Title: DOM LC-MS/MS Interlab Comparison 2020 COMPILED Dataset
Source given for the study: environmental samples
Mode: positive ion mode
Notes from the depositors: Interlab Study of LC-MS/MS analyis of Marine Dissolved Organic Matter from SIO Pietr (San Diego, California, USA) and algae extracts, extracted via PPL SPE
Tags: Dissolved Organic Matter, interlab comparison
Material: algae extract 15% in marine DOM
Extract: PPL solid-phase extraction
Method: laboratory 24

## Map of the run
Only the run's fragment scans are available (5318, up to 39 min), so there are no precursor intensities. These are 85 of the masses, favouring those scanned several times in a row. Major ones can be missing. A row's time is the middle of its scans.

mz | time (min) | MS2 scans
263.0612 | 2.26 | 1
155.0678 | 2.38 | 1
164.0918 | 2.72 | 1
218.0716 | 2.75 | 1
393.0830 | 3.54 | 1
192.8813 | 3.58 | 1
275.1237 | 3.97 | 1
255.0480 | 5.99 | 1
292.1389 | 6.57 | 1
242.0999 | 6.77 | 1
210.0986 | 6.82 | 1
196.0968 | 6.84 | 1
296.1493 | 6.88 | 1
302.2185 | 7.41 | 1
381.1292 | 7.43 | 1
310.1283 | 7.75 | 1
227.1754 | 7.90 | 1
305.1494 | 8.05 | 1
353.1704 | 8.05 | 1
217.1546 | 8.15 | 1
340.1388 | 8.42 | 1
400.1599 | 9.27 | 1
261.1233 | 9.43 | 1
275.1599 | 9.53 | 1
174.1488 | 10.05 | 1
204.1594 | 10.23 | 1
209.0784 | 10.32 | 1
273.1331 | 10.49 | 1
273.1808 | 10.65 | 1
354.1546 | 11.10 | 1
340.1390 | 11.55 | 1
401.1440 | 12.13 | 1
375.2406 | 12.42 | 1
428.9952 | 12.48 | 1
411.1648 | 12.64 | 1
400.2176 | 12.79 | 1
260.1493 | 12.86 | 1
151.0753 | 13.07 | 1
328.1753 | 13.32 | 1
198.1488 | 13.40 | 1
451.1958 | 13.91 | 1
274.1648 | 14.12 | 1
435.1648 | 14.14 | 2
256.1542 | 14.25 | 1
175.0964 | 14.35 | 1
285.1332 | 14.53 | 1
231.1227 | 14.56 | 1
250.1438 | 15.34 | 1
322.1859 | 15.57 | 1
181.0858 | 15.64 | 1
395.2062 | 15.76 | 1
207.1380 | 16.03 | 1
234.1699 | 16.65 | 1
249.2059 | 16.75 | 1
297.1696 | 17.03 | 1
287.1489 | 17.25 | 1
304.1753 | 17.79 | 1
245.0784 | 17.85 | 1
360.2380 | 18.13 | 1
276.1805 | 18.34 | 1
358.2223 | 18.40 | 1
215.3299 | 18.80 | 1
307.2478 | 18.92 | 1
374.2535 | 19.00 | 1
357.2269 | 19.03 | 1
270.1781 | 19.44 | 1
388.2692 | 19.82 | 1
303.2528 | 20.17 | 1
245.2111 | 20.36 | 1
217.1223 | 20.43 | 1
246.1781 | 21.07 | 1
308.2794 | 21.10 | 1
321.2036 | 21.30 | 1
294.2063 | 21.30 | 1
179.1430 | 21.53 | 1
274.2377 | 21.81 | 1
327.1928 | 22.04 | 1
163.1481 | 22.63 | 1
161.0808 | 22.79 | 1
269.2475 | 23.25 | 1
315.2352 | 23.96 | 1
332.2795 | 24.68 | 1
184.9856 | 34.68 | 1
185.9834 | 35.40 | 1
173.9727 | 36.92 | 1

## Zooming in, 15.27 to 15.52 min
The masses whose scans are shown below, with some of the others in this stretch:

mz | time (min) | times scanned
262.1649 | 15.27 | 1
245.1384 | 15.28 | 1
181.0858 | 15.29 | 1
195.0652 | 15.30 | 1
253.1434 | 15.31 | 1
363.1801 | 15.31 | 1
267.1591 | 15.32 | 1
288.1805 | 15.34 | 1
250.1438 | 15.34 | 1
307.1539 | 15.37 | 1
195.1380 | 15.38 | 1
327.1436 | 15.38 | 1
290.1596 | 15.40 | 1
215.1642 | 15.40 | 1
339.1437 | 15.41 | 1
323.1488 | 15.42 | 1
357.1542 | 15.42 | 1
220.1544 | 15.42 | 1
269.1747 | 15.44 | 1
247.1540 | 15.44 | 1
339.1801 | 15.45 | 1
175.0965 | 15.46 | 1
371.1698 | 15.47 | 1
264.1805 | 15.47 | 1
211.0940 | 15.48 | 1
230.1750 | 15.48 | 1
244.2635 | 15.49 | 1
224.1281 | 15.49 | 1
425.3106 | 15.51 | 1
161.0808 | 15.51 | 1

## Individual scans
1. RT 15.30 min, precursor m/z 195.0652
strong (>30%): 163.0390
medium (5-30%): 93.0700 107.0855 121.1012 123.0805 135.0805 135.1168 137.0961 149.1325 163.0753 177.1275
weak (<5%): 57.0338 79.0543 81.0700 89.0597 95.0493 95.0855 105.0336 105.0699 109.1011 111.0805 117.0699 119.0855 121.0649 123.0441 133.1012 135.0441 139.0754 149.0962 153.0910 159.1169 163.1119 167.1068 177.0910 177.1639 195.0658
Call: C10H11O4+; most likely C10H10O4 as [M+H]+. No structure assigned.
Possible structures for C10H10O4 [M+H]+ (probability):
Dimethyl phthalate, COC(=O)c1ccccc1C(=O)OC 0.23
other 0.77
Peak formulas, by exact mass:
m/z 93.0700 C7H9+
m/z 107.0855 C8H11+ (loss of C2O4)
m/z 123.0805 C8H11O+ (loss of C2O3)
m/z 163.0390 C9H7O3+ (loss of CH4O)
m/z 195.0658 precursor

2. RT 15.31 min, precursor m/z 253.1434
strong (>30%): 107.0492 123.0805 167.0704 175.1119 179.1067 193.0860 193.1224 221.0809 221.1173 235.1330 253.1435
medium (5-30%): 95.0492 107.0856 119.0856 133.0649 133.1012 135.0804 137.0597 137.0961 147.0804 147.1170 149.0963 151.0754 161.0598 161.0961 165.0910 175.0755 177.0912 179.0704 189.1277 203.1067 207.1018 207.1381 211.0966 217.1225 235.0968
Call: Ion formula C14H21O4+; adduct and structure open.
Peak formulas, by exact mass:
m/z 95.0492 C6H7O+
m/z 107.0492 C7H7O+
m/z 107.0856 C8H11+
m/z 119.0856 C9H11+
m/z 123.0805 C8H11O+
m/z 133.0649 C9H9O+
m/z 133.1012 C10H13+
m/z 135.0804 C9H11O+
m/z 137.0597 C8H9O2+
m/z 137.0961 C9H13O+
m/z 147.0804 C10H11O+
m/z 147.1170 C11H15+
m/z 149.0963 C10H13O+
m/z 151.0754 C9H11O2+
m/z 161.0961 C11H13O+ (loss of C3H8O3)
m/z 165.0910 C10H13O2+ (loss of C4H8O2)
m/z 167.0704 C9H11O3+ (loss of C5H10O)
m/z 175.0755 C11H11O2+
m/z 175.1119 C12H15O+ (loss of C2H6O3)
m/z 177.0912 C11H13O2+ (loss of C3H8O2)
m/z 179.0704 C10H11O3+ (loss of C4H10O)
m/z 179.1067 C11H15O2+ (loss of C3H6O2)
m/z 189.1277 C13H17O+ (loss of CH2O2 + H2O)
m/z 193.0860 C11H13O3+ (loss of C3H8O)
m/z 193.1224 C12H17O2+ (loss of C2H4O2)
m/z 203.1067 C13H15O2+
m/z 207.1018 C12H15O3+ (loss of C2H6O)
m/z 207.1381 C13H19O2+ (loss of CH2O2)
m/z 211.0966 C11H15O4+ (loss of C3H6)
m/z 217.1225 C14H17O2+ (loss of 2 H2O)
m/z 221.1173 C13H17O3+ (loss of CH4O)
m/z 235.1330 C14H19O3+ (loss of H2O)
m/z 253.1435 precursor

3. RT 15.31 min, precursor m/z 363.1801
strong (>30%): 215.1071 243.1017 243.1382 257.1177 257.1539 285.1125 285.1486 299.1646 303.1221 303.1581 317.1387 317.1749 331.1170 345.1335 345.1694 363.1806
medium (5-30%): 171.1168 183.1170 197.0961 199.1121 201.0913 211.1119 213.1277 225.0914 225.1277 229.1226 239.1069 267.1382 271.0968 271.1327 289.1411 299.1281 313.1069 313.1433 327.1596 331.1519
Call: C20H27O6+; most likely C20H26O6 as [M+H]+. No structure assigned.
Possible structures for C20H26O6 [M+H]+ (probability):
COC1CC2(C)C(=O)OC3C(O)c4c(cc(=O)oc4C(C)C)C(C)(C1)C32 0.06
C=C1CC23CC1CCC2C1(CCC(=O)O)OC(=O)C(C)C1C3C(=O)OC 0.06
gibberellin A34 methyl ester, C=C1CC23CC1CCC2C12CC(O)C(O)C(C)(C(=O)O1)C2C3C(=O)OC 0.03
other 0.85
Peak formulas, by exact mass:
m/z 171.1168 C13H15+
m/z 183.1170 C14H15+
m/z 197.0961 C14H13O+
m/z 199.1121 C14H15O+
m/z 201.0913 C13H13O2+
m/z 211.1119 C15H15O+
m/z 213.1277 C15H17O+
m/z 215.1071 C14H15O2+
m/z 225.1277 C16H17O+
m/z 229.1226 C15H17O2+
m/z 243.1017 C15H15O3+
m/z 243.1382 C16H19O2+
m/z 257.1177 C16H17O3+
m/z 257.1539 C17H21O2+
m/z 267.1382 C18H19O2+
m/z 271.1327 C17H19O3+ (loss of C3H8O3)
m/z 285.1125 C17H17O4+
m/z 285.1486 C18H21O3+ (loss of C2H6O3)
m/z 299.1281 C18H19O4+
m/z 299.1646 C19H23O3+ (loss of CH2O2 + H2O)
m/z 303.1221 C17H19O5+ (loss of C3H8O)
m/z 313.1433 C19H21O4+
m/z 317.1387 C18H21O5+ (loss of C2H6O)
m/z 317.1749 C19H25O4+ (loss of CH2O2)
m/z 327.1596 C20H23O4+ (loss of 2 H2O)
m/z 345.1694 C20H25O5+ (loss of H2O)
m/z 363.1806 precursor

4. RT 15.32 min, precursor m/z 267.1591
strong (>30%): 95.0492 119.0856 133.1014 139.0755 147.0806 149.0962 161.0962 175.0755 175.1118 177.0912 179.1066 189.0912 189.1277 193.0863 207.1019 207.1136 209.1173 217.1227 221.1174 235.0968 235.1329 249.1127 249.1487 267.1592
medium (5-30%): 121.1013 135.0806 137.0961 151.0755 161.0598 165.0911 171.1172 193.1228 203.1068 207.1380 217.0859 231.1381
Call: Ion formula C15H23O4+; adduct and structure open.
Peak formulas, by exact mass:
m/z 95.0492 C6H7O+
m/z 119.0856 C9H11+
m/z 121.1013 C9H13+
m/z 133.1014 C10H13+
m/z 135.0806 C9H11O+
m/z 137.0961 C9H13O+
m/z 139.0755 C8H11O2+
m/z 147.0806 C10H11O+
m/z 149.0962 C10H13O+
m/z 151.0755 C9H11O2+
m/z 161.0962 C11H13O+
m/z 165.0911 C10H13O2+
m/z 171.1172 C13H15+
m/z 175.1118 C12H15O+ (loss of C3H8O3)
m/z 177.0912 C11H13O2+ (loss of C4H10O2)
m/z 179.1066 C11H15O2+ (loss of C4H8O2)
m/z 189.0912 C12H13O2+
m/z 189.1277 C13H17O+ (loss of C2H6O3)
m/z 193.0863 C11H13O3+ (loss of C4H10O)
m/z 193.1228 C12H17O2+ (loss of C3H6O2)
m/z 203.1068 C13H15O2+
m/z 207.1019 C12H15O3+ (loss of C3H8O)
m/z 207.1380 C13H19O2+ (loss of C2H4O2)
m/z 209.1173 C12H17O3+ (loss of C3H6O)
m/z 217.1227 C14H17O2+
m/z 221.1174 C13H17O3+ (loss of C2H6O)
m/z 231.1381 C15H19O2+ (loss of 2 H2O)
m/z 235.1329 C14H19O3+ (loss of CH4O)
m/z 249.1487 C15H21O3+ (loss of H2O)
m/z 267.1592 precursor

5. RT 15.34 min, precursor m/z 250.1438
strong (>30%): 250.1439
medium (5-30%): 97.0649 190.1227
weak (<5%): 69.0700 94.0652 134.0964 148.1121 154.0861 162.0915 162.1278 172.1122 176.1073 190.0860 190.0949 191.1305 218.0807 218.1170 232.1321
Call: Ion formula C14H20NO3+; adduct and structure open.
Peak formulas, by exact mass:
m/z 69.0700 C5H9+
m/z 97.0649 C6H9O+
m/z 134.0964 C9H12N+
m/z 148.1121 C10H14N+
m/z 162.0915 C10H12NO+ (loss of C4H8O2)
m/z 162.1278 C11H16N+ (loss of C3H4O3)
m/z 172.1122 C12H14N+ (loss of C2H6O3)
m/z 190.1227 C12H16NO+ (loss of C2H4O2)
m/z 191.1305 C12H17NO+•
m/z 250.1439 precursor

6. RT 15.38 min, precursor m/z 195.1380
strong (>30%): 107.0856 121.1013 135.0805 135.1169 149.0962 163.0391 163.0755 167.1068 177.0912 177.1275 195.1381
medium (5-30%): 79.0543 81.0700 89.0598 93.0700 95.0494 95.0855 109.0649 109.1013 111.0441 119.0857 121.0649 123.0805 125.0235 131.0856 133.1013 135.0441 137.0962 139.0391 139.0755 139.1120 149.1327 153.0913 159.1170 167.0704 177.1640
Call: Ion formula C12H19O2+; adduct and structure open.
Peak formulas, by exact mass:
m/z 79.0543 C6H7+
m/z 81.0700 C6H9+
m/z 93.0700 C7H9+
m/z 95.0494 C6H7O+
m/z 95.0855 C7H11+
m/z 107.0856 C8H11+ (loss of C4H8O2)
m/z 109.0649 C7H9O+ (loss of C5H10O)
m/z 109.1013 C8H13+ (loss of C4H6O2)
m/z 111.0441 C6H7O2+ (loss of C6H12)
m/z 119.0857 C9H11+ (loss of C3H8O2)
m/z 121.0649 C8H9O+ (loss of C4H10O)
m/z 121.1013 C9H13+ (loss of C3H6O2)
m/z 123.0805 C8H11O+ (loss of C4H8O)
m/z 131.0856 C10H11+
m/z 133.1013 C10H13+ (loss of C2H6O2)
m/z 135.0805 C9H11O+ (loss of C3H8O)
m/z 135.1169 C10H15+ (loss of C2H4O2)
m/z 137.0962 C9H13O+ (loss of C3H6O)
m/z 139.0755 C8H11O2+ (loss of C4H8)
m/z 139.1120 C9H15O+ (loss of C3H4O)
m/z 149.0962 C10H13O+ (loss of C2H6O)
m/z 149.1327 C11H17+ (loss of CH2O2)
m/z 153.0913 C9H13O2+ (loss of C3H6)
m/z 159.1170 C12H15+ (loss of 2 H2O)
m/z 167.1068 C10H15O2+ (loss of C2H4)
m/z 177.1275 C12H17O+ (loss of H2O)
m/z 195.1381 precursor

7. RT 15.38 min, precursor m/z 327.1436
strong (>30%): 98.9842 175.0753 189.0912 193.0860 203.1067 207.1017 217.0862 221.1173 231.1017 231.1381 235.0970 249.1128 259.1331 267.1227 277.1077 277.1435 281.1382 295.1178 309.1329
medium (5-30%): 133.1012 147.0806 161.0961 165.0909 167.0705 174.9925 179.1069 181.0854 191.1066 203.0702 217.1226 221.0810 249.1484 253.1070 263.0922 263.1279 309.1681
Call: C16H23O7+; most likely C16H22O7 as [M+H]+. No structure assigned.
Peak formulas, by exact mass:
m/z 133.1012 C10H13+
m/z 147.0806 C10H11O+
m/z 161.0961 C11H13O+
m/z 165.0909 C10H13O2+
m/z 167.0705 C9H11O3+
m/z 175.0753 C11H11O2+
m/z 179.1069 C11H15O2+
m/z 181.0854 C10H13O3+
m/z 189.0912 C12H13O2+
m/z 191.1066 C12H15O2+
m/z 193.0860 C11H13O3+
m/z 203.1067 C13H15O2+
m/z 207.1017 C12H15O3+
m/z 217.0862 C13H13O3+
m/z 217.1226 C14H17O2+
m/z 221.0810 C12H13O4+
m/z 221.1173 C13H17O3+
m/z 231.1017 C14H15O3+
m/z 231.1381 C15H19O2+ (loss of CH4O5)
m/z 235.0970 C13H15O4+ (loss of C3H8O3)
m/z 249.1128 C14H17O4+ (loss of C2H6O3)
m/z 249.1484 C15H21O3+ (loss of CH2O4)
m/z 253.1070 C13H17O5+ (loss of C3H6O2)
m/z 263.0922 C14H15O5+
m/z 263.1279 C15H19O4+ (loss of CH2O2 + H2O)
m/z 267.1227 C14H19O5+ (loss of C2H4O2)
m/z 277.1077 C15H17O5+
m/z 281.1382 C15H21O5+ (loss of CH2O2)
m/z 295.1178 C15H19O6+ (loss of CH4O)
m/z 309.1329 C16H21O6+ (loss of H2O)

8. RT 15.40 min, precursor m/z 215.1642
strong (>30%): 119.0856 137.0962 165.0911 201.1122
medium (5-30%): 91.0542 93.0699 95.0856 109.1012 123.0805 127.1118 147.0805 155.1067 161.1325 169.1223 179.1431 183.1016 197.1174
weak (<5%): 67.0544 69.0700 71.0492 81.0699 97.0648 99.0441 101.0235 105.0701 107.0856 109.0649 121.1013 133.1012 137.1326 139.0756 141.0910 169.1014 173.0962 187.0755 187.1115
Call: C12H23O3+; most likely C12H22O3 as [M+H]+. No structure assigned.
Peak formulas, by exact mass:
m/z 81.0699 C6H9+
m/z 91.0542 C7H7+
m/z 93.0699 C7H9+
m/z 95.0856 C7H11+
m/z 101.0235 C4H5O3+
m/z 109.1012 C8H13+
m/z 119.0856 C9H11+
m/z 127.1118 C8H15O+ (loss of C4H8O2)
m/z 137.0962 C9H13O+
m/z 155.1067 C9H15O2+ (loss of C3H8O)
m/z 161.1325 C12H17+ (loss of 3 H2O)
m/z 169.1223 C10H17O2+ (loss of C2H6O)
m/z 179.1431 C12H19O+ (loss of 2 H2O)

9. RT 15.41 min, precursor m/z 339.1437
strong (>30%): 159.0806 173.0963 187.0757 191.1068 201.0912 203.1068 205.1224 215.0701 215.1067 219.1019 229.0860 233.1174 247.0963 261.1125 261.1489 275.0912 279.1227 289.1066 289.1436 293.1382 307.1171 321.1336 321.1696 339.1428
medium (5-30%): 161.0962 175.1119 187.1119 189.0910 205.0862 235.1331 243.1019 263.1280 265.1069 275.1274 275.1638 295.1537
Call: C17H23O7+; most likely C17H22O7 as [M+H]+. No structure assigned.
Peak formulas, by exact mass:
m/z 159.0806 C11H11O+
m/z 161.0962 C11H13O+
m/z 173.0963 C12H13O+
m/z 175.1119 C12H15O+
m/z 187.0757 C12H11O2+
m/z 187.1119 C13H15O+
m/z 189.0910 C12H13O2+
m/z 191.1068 C12H15O2+
m/z 201.0912 C13H13O2+
m/z 203.1068 C13H15O2+
m/z 205.0862 C12H13O3+
m/z 205.1224 C13H17O2+
m/z 215.1067 C14H15O2+
m/z 219.1019 C13H15O3+
m/z 229.0860 C14H13O3+
m/z 233.1174 C14H17O3+
m/z 235.1331 C14H19O3+
m/z 243.1019 C15H15O3+
m/z 247.0963 C14H15O4+ (loss of C3H8O3)
m/z 261.1125 C15H17O4+ (loss of C2H6O3)
m/z 261.1489 C16H21O3+ (loss of CH2O4)
m/z 263.1280 C15H19O4+ (loss of C2H4O3)
m/z 265.1069 C14H17O5+ (loss of C3H6O2)
m/z 275.0912 C15H15O5+
m/z 275.1274 C16H19O4+ (loss of CH2O2 + H2O)
m/z 279.1227 C15H19O5+ (loss of C2H4O2)
m/z 289.1066 C16H17O5+
m/z 293.1382 C16H21O5+ (loss of CH2O2)
m/z 295.1537 C16H23O5+ (loss of CO2)
m/z 307.1171 C16H19O6+ (loss of CH4O)
m/z 321.1336 C17H21O6+ (loss of H2O)
m/z 339.1428 precursor

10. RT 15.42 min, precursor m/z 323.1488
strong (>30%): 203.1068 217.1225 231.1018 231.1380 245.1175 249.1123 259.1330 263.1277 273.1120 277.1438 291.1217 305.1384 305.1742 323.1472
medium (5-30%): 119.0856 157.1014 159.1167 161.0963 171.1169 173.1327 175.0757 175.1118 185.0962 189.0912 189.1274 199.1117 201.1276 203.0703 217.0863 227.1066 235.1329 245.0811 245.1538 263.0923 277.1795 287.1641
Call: C17H23O6+; most likely C17H22O6 as [M+H]+. No structure assigned.
Peak formulas, by exact mass:
m/z 119.0856 C9H11+
m/z 157.1014 C12H13+
m/z 159.1167 C12H15+
m/z 161.0963 C11H13O+
m/z 171.1169 C13H15+
m/z 173.1327 C13H17+
m/z 175.0757 C11H11O2+
m/z 175.1118 C12H15O+
m/z 185.0962 C13H13O+
m/z 189.0912 C12H13O2+
m/z 189.1274 C13H17O+
m/z 199.1117 C14H15O+
m/z 201.1276 C14H17O+
m/z 203.0703 C12H11O3+
m/z 203.1068 C13H15O2+
m/z 217.0863 C13H13O3+
m/z 217.1225 C14H17O2+
m/z 227.1066 C15H15O2+
m/z 231.1018 C14H15O3+ (loss of C3H8O3)
m/z 231.1380 C15H19O2+ (loss of C2H4O4)
m/z 235.1329 C14H19O3+ (loss of C3H4O3)
m/z 245.0811 C14H13O4+
m/z 245.1175 C15H17O3+ (loss of C2H6O3)
m/z 245.1538 C16H21O2+ (loss of CH2O4)
m/z 249.1123 C14H17O4+ (loss of C3H6O2)
m/z 259.1330 C16H19O3+ (loss of CH2O2 + H2O)
m/z 263.0923 C14H15O5+ (loss of C3H8O)
m/z 263.1277 C15H19O4+ (loss of C2H4O2)
m/z 273.1120 C16H17O4+
m/z 277.1438 C16H21O4+ (loss of CH2O2)
m/z 305.1384 C17H21O5+ (loss of H2O)
m/z 323.1472 precursor

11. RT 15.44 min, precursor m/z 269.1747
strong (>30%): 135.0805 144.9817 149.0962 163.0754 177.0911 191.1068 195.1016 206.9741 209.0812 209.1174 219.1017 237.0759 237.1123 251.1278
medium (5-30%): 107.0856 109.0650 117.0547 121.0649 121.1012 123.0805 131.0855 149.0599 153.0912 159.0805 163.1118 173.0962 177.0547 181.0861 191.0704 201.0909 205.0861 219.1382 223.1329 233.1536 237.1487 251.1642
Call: C15H25O4+; most likely C15H24O4 as [M+H]+. No structure assigned.
Peak formulas, by exact mass:
m/z 107.0856 C8H11+
m/z 109.0650 C7H9O+
m/z 117.0547 C5H9O3+
m/z 121.0649 C8H9O+
m/z 121.1012 C9H13+
m/z 123.0805 C8H11O+
m/z 131.0855 C10H11+
m/z 135.0805 C9H11O+
m/z 149.0962 C10H13O+
m/z 153.0912 C9H13O2+
m/z 163.1118 C11H15O+
m/z 173.0962 C12H13O+
m/z 181.0861 C10H13O3+ (loss of C5H12O)
m/z 191.1068 C12H15O2+
m/z 195.1016 C11H15O3+ (loss of C4H10O)
m/z 209.1174 C12H17O3+ (loss of C3H8O)
m/z 219.1382 C14H19O2+
m/z 223.1329 C13H19O3+ (loss of C2H6O)
m/z 233.1536 C15H21O2+ (loss of 2 H2O)
m/z 237.1487 C14H21O3+ (loss of CH4O)
m/z 251.1642 C15H23O3+ (loss of H2O)

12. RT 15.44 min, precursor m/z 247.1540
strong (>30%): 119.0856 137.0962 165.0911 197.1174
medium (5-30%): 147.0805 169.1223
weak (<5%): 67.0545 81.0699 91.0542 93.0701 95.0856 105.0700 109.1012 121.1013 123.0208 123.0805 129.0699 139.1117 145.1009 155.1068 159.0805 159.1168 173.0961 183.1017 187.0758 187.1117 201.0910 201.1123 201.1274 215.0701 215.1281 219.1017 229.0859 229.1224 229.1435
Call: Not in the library, but it fragments like Hydroxysebacic acid (O=C(O)CCCCCCC(O)CC(=O)O) offset by +28.0313 = +C2H4. Likely C12H22O5, observed as [M+H]+. The link is tentative.
Peak formulas, by exact mass:
m/z 67.0545 C5H7+
m/z 91.0542 C7H7+
m/z 93.0701 C7H9+
m/z 95.0856 C7H11+
m/z 109.1012 C8H13+
m/z 119.0856 C9H11+
m/z 121.1013 C9H13+
m/z 123.0805 C8H11O+
m/z 137.0962 C9H13O+
m/z 147.0805 C10H11O+
m/z 155.1068 C9H15O2+ (loss of C3H8O3)
m/z 165.0911 C10H13O2+
m/z 183.1017 C10H15O3+
m/z 201.1123 C10H17O4+ (loss of C2H6O)
m/z 229.1435 C12H21O4+ (loss of H2O)

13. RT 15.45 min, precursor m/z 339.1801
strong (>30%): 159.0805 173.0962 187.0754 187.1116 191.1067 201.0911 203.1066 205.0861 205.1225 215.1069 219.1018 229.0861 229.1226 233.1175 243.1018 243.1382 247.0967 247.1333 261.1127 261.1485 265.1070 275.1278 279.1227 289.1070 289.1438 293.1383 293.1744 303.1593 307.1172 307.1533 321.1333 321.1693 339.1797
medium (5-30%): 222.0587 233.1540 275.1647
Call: C18H27O6+; most likely C18H26O6 as [M+H]+. No structure assigned.
Peak formulas, by exact mass:
m/z 159.0805 C11H11O+
m/z 173.0962 C12H13O+
m/z 187.1116 C13H15O+
m/z 191.1067 C12H15O2+
m/z 203.1066 C13H15O2+
m/z 205.0861 C12H13O3+
m/z 205.1225 C13H17O2+
m/z 219.1018 C13H15O3+
m/z 229.1226 C15H17O2+
m/z 233.1175 C14H17O3+
m/z 233.1540 C15H21O2+
m/z 243.1018 C15H15O3+
m/z 243.1382 C16H19O2+
m/z 247.1333 C15H19O3+ (loss of C3H8O3)
m/z 261.1127 C15H17O4+
m/z 261.1485 C16H21O3+ (loss of C2H6O3)
m/z 265.1070 C14H17O5+ (loss of C4H10O)
m/z 275.1278 C16H19O4+
m/z 275.1647 C17H23O3+ (loss of CH2O2 + H2O)
m/z 279.1227 C15H19O5+ (loss of C3H8O)
m/z 289.1438 C17H21O4+
m/z 293.1383 C16H21O5+ (loss of C2H6O)
m/z 293.1744 C17H25O4+ (loss of CH2O2)
m/z 303.1593 C18H23O4+ (loss of 2 H2O)
m/z 307.1533 C17H23O5+ (loss of CH4O)
m/z 321.1693 C18H25O5+ (loss of H2O)
m/z 339.1797 precursor

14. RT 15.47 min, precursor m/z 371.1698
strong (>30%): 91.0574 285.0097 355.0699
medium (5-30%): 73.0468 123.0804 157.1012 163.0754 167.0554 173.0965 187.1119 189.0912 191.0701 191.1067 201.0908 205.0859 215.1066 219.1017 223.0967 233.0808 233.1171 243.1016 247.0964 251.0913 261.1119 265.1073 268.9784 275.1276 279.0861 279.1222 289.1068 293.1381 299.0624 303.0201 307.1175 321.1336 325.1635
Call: Likely siloxane background ion.

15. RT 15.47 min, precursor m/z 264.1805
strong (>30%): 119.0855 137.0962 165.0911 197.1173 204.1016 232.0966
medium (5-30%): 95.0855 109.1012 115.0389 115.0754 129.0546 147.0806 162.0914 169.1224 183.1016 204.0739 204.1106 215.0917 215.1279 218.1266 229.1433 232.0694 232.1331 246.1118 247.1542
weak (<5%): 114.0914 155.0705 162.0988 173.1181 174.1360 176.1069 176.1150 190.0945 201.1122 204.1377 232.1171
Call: Elutes with scan 12, and together they fit one molecule, C12H22O5, as [M+H]+ there and [M+NH4]+ here. The ion is then C12H26NO5+.
Peak formulas, by exact mass:
m/z 95.0855 C7H11+
m/z 109.1012 C8H13+
m/z 115.0389 C5H7O3+
m/z 115.0754 C6H11O2+
m/z 119.0855 C9H11+
m/z 129.0546 C6H9O3+
m/z 137.0962 C9H13O+
m/z 147.0806 C10H11O+
m/z 162.0914 C10H12NO+
m/z 165.0911 C10H13O2+
m/z 169.1224 C10H17O2+
m/z 173.1181 C9H17O3+ (loss of C3H9NO2)
m/z 176.1069 C11H14NO+
m/z 183.1016 C10H15O3+
m/z 197.1173 C11H17O3+
m/z 201.1122 C10H17O4+
m/z 215.1279 C11H19O4+
m/z 229.1433 C12H21O4+ (loss of H2O + NH3)
m/z 247.1542 C12H23O5+ (loss of NH3)

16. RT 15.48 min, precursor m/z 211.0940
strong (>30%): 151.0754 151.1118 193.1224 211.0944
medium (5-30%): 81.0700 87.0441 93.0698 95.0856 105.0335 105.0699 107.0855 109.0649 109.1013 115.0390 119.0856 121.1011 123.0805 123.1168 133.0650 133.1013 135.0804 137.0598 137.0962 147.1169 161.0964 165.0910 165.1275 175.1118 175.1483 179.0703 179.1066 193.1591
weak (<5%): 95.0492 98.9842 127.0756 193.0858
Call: C9H16NaO4+; most likely C9H16O4 as [M+Na]+. No structure assigned.

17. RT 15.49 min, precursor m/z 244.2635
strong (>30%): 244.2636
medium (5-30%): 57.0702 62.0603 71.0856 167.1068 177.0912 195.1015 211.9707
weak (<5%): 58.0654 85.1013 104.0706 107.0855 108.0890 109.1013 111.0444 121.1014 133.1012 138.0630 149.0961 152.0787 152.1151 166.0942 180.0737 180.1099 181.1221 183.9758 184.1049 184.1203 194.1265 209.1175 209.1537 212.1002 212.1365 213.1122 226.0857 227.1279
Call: C15H34NO+; most likely C15H33NO as [M+H]+. No structure assigned.

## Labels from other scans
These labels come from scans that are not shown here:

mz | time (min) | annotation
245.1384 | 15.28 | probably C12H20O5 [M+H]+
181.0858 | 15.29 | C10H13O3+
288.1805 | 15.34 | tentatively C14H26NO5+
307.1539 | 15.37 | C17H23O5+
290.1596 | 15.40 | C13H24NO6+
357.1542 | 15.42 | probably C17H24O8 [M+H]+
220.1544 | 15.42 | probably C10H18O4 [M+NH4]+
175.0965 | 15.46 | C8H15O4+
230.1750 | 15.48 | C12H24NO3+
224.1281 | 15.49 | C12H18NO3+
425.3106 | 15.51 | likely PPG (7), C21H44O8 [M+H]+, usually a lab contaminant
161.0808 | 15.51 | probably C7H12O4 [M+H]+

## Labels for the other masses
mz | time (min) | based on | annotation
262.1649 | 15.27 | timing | probably [M+NH4]+ of the molecule that gives 245.1384 (C12H20O5)
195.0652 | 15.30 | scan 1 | probably C10H10O4 [M+H]+
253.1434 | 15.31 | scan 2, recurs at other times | C14H21O4+ (perhaps background, or a peak's tail)
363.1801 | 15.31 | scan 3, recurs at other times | probably C20H26O6 [M+H]+ (perhaps background, or a peak's tail)
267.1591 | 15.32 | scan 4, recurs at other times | C15H23O4+ (perhaps background, or a peak's tail)
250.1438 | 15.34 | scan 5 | C14H20NO3+
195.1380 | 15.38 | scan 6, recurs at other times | C12H19O2+ (perhaps background, or a peak's tail)
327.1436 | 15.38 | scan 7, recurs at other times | probably C16H22O7 [M+H]+ (perhaps background, or a peak's tail)
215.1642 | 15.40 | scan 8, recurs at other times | probably C12H22O3 [M+H]+ (perhaps background, or a peak's tail)
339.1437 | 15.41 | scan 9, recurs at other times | probably C17H22O7 [M+H]+ (perhaps background, or a peak's tail)
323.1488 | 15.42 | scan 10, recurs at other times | probably C17H22O6 [M+H]+ (perhaps background, or a peak's tail)
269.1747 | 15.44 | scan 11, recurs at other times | probably C15H24O4 [M+H]+ (perhaps background, or a peak's tail)
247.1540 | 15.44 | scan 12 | probably C12H22O5 [M+H]+
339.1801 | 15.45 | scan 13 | probably C18H26O6 [M+H]+
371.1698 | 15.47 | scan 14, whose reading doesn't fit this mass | unlabelled
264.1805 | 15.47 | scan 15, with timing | probably [M+NH4]+ of the molecule that gives 247.1540 (C12H22O5)
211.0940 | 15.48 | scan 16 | probably C9H16O4 [M+Na]+
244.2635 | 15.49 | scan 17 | probably C15H33NO [M+H]+

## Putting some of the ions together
- At 15.28 min, 2 masses probably come from one molecule, C12H20O5: 245.1384 [M+H]+ and 262.1649 [M+NH4]+.
- At 15.44 min, 2 masses probably come from one molecule, C12H22O5: 247.1540 [M+H]+ and 264.1805 [M+NH4]+.